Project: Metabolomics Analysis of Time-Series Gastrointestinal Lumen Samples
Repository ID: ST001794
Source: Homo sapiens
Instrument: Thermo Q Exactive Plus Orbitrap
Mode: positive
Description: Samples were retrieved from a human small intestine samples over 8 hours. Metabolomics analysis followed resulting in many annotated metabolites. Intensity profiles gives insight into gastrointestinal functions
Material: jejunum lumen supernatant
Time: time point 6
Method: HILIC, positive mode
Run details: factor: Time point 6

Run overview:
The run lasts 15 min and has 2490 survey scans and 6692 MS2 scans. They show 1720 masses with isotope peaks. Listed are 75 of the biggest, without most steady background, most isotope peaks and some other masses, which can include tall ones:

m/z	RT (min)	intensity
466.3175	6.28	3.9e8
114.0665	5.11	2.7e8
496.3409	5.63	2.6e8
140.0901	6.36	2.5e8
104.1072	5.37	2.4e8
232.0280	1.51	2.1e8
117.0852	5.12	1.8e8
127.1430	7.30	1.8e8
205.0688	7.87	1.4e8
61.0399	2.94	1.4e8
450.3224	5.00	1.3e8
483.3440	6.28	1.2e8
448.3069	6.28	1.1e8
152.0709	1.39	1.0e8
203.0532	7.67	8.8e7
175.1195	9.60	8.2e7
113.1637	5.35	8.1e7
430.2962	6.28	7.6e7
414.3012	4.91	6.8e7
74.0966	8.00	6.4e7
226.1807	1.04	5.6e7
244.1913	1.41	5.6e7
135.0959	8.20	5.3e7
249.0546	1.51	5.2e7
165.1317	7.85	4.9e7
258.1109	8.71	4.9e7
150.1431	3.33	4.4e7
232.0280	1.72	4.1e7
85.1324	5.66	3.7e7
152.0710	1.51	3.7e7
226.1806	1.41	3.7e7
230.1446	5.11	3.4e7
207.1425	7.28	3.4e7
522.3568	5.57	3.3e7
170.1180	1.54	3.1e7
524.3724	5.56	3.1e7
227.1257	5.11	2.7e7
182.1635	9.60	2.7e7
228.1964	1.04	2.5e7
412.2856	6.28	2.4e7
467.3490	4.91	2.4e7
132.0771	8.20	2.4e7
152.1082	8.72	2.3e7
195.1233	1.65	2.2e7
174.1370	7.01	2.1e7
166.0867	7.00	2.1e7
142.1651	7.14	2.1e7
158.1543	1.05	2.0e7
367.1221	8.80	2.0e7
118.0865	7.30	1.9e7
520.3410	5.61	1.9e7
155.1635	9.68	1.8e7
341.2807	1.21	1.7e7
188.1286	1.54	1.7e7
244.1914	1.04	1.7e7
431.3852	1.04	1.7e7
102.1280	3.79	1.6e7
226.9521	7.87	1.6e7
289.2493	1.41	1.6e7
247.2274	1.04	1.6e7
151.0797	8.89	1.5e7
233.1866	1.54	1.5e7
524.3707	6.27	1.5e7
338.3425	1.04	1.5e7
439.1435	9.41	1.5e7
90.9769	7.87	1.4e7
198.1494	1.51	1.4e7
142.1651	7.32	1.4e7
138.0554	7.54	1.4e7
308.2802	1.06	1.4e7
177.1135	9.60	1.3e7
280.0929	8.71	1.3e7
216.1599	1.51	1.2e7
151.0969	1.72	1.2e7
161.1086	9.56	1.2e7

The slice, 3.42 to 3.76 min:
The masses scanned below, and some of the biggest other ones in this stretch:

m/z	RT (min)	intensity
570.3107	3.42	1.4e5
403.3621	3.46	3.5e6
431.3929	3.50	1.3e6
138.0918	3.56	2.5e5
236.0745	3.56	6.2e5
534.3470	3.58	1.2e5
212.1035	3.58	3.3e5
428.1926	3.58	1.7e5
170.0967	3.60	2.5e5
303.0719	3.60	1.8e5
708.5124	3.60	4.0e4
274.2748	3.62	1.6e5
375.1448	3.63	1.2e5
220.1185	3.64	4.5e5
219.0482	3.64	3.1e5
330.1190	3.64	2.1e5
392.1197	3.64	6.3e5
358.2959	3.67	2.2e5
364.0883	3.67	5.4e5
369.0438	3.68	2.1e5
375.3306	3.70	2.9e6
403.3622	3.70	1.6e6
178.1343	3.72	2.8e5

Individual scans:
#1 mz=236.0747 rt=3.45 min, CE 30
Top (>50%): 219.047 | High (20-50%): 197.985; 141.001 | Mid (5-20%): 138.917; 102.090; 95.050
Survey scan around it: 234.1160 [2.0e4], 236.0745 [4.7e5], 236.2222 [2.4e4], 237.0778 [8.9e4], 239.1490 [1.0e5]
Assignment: Best structure, with high confidence: Diphenylsulfone, O=S(=O)(c1ccccc1)c1ccccc1 (C12H10O2S, [M+NH4]+).
Fragment ions:
- 95.050 C6H7O+
- 141.001 C6H5O2S+ (piece *S(=O)(=O)c1ccccc1)
- 219.047 C12H11O2S+ (loss of NH3)
Ranked candidates for C12H10O2S [M+NH4]+:
- Diphenylsulfone, O=S(=O)(c1ccccc1)c1ccccc1, p=0.93
- not listed, p=0.07

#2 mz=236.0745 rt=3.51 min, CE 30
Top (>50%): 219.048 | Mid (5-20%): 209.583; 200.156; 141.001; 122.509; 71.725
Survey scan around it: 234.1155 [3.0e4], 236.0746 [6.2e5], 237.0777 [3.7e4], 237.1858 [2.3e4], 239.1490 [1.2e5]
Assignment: Tentative composition C12H14NO2S+.
Fragment ions:
- 141.001 C6H5O2S+ (loss of C6H9N)
- 219.048 C12H11O2S+ (loss of NH3)

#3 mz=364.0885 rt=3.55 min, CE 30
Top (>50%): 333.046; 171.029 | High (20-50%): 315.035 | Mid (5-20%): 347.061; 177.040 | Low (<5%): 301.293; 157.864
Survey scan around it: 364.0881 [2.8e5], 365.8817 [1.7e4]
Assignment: C13H18NO11+; most likely C13H14O11 as [M+NH4]+. No structure assigned.
Fragment ions:
- 171.029 C7H7O5+
- 177.040 C6H9O6+
- 315.035 C12H11O10+
- 333.046 C12H13O11+ (loss of CH5N)

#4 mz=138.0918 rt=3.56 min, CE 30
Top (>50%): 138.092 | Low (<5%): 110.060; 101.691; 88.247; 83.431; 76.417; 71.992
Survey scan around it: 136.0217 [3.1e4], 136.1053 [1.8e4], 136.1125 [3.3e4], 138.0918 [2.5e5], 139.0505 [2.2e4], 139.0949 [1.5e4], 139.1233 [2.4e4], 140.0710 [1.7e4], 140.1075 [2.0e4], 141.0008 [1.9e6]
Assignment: Ion formula C8H12NO+; adduct and structure open. A better scan would help confirm this.

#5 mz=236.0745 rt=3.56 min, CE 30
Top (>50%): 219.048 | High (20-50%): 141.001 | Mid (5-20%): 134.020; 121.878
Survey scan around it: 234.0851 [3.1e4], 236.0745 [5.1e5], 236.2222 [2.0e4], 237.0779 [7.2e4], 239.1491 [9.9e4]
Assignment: Ion formula C12H14NO2S+; adduct and structure open.
Fragment ions:
- 141.001 C6H5O2S+ (loss of C6H9N)
- 219.048 C12H11O2S+ (loss of NH3)

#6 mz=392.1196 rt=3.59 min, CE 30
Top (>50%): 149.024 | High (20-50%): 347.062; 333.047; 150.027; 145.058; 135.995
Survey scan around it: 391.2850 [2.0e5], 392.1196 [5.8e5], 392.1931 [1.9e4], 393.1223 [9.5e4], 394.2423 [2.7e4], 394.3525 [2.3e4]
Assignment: Tentative composition C15H22NO11+. A better scan would help confirm this.
Fragment ions:
- 149.024 C8H5O3+
- 333.047 C12H13O11+ (loss of C3H9N)
- 347.062 C13H15O11+ (loss of C2H7N)

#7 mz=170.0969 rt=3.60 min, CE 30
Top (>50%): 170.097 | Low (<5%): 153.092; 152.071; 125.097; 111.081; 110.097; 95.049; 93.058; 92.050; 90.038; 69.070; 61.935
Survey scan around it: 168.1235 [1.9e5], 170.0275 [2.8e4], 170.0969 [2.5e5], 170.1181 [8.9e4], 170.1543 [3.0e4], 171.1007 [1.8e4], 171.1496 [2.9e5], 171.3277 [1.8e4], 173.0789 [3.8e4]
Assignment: Ion formula C12H12N+; adduct and structure open.

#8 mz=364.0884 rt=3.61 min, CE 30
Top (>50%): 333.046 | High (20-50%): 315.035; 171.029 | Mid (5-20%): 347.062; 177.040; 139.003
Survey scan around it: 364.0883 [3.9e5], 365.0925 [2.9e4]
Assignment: C13H18NO11+; most likely C13H14O11 as [M+NH4]+. No structure assigned.
Fragment ions:
- 171.029 C7H7O5+
- 177.040 C6H9O6+
- 315.035 C12H11O10+
- 333.046 C12H13O11+ (loss of CH5N)
- 347.062 C13H15O11+ (loss of NH3)

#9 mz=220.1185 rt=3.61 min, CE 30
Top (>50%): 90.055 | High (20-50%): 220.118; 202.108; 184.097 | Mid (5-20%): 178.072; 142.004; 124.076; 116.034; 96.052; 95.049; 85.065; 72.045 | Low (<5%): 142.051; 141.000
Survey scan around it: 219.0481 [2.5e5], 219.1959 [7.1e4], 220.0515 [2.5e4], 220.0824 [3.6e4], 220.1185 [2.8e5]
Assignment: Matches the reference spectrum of pantothenic acid. Formula C9H17NO5, ion [M+H]+, structure C(CC(=O)O)NC(=O)C(O)C(C)(C)CO. No standard was run, so an isomer is possible.
Fragment ions:
- 72.045 C3H6NO+
- 85.065 C5H9O+
- 90.055 C3H8NO2+
- 95.049 C6H7O+
- 116.034 C4H6NO3+ (piece *C(=O)NCCC(=O)O)
- 124.076 C7H10NO+
- 184.097 C9H14NO3+ (loss of 2 H2O)
- 202.108 C9H16NO4+ (loss of H2O)
- 220.118 precursor

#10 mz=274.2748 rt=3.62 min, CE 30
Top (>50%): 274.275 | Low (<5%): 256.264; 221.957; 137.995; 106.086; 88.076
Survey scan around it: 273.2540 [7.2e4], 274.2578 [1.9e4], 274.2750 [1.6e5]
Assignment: Likely Lauryldiethanolamine, CCCCCCCCCCCCN(CCO)CCO or a close isomer (C16H35NO2, [M+H]+).
Fragment ions:
- 88.076 C4H10NO+
- 106.086 C4H12NO2+
- 256.264 C16H34NO+ (loss of H2O)
- 274.275 precursor
Ranked candidates:
- Lauryldiethanolamine, CCCCCCCCCCCCN(CCO)CCO as [M+H]+, p=0.48
- Palmitic acid, CCCCCCCCCCCCCCCC(=O)O as [M+NH4]+, p=0.13
- not listed, p=0.39

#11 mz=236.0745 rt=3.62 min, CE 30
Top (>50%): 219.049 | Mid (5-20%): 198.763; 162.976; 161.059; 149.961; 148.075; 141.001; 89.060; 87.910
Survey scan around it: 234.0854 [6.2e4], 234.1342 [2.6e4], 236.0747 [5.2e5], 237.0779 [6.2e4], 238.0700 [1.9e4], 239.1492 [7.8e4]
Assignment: Ion formula C12H14NO2S+; adduct and structure open.
Fragment ions:
- 141.001 C6H5O2S+ (loss of C6H9N)
- 148.075 C9H10NO+ (loss of C3H4OS)
- 161.059 C10H9O2+ (loss of C2H5NS)
- 219.049 C12H11O2S+ (loss of NH3)

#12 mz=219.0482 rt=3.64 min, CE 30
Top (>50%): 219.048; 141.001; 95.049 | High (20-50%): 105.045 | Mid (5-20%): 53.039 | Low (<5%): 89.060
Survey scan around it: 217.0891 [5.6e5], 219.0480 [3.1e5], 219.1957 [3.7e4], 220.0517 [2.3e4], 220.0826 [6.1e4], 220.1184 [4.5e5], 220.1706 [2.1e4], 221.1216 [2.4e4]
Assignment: C12H11O2S+; most likely C12H10O2S as [M+H]+. No structure assigned.
Fragment ions:
- 53.039 C4H5+
- 95.049 C6H7O+
- 141.001 C6H5O2S+ (loss of C6H6)
- 219.048 precursor
Ranked candidates for C12H10O2S [M+H]+:
- Diphenylsulfone, O=S(=O)(c1ccccc1)c1ccccc1, p=0.45
- not listed, p=0.55

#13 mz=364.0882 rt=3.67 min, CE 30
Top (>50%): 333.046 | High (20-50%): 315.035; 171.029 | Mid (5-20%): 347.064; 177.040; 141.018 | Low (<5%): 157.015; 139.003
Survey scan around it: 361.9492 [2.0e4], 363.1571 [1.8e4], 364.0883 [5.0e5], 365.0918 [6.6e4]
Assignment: C13H18NO11+; most likely C13H14O11 as [M+NH4]+. No structure assigned.
Fragment ions:
- 141.018 C6H5O4+
- 171.029 C7H7O5+
- 177.040 C6H9O6+
- 315.035 C12H11O10+
- 333.046 C12H13O11+ (loss of CH5N)

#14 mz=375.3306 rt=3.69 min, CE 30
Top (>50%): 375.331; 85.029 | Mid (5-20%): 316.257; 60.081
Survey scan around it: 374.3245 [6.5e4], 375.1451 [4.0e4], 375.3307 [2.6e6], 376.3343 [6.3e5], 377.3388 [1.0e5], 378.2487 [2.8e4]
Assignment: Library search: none. No confident formula. By mass alone: 85.029 C4H5O2+, 60.081 C3H10N+. Possible markers: 85.029 (the acylcarnitine marker).

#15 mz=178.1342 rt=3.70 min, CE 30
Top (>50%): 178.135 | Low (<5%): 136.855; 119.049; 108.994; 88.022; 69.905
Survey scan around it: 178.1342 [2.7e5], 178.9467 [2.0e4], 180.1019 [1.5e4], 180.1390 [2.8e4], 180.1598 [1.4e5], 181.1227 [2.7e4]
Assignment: Tentative composition C10H16N3+.

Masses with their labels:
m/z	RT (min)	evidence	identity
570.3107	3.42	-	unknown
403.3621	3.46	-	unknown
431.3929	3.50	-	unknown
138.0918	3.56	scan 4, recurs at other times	probably C8H12NO+ (perhaps background, or a peak's tail)
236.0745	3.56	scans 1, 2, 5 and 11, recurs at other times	Diphenylsulfone, C12H10O2S [M+NH4]+, usually a lab contaminant (perhaps background, or a peak's tail)
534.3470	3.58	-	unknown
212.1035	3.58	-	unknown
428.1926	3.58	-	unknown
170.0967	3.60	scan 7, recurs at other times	probably C12H12N+ (perhaps background, or a peak's tail)
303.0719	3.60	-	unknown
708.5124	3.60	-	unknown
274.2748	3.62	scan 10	likely Lauryldiethanolamine or an isomer, C16H35NO2 [M+H]+, usually a lab contaminant
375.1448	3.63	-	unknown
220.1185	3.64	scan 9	putatively pantothenic acid, C9H17NO5 [M+H]+
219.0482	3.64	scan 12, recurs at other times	probably C12H10O2S [M+H]+ (perhaps background, or a peak's tail)
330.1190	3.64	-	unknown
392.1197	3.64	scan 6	tentatively C15H22NO11+
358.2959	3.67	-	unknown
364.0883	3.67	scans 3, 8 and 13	probably C13H14O11 [M+NH4]+
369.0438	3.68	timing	probably [M+Na]+ of the molecule that gives 364.0883 (C13H14O11)
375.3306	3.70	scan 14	unknown
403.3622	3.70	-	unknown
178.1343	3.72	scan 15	tentatively C10H16N3+

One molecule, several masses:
- At 3.67 min, 2 masses probably come from one molecule, C13H14O11: 364.0883 [M+NH4]+ and 369.0438 [M+Na]+.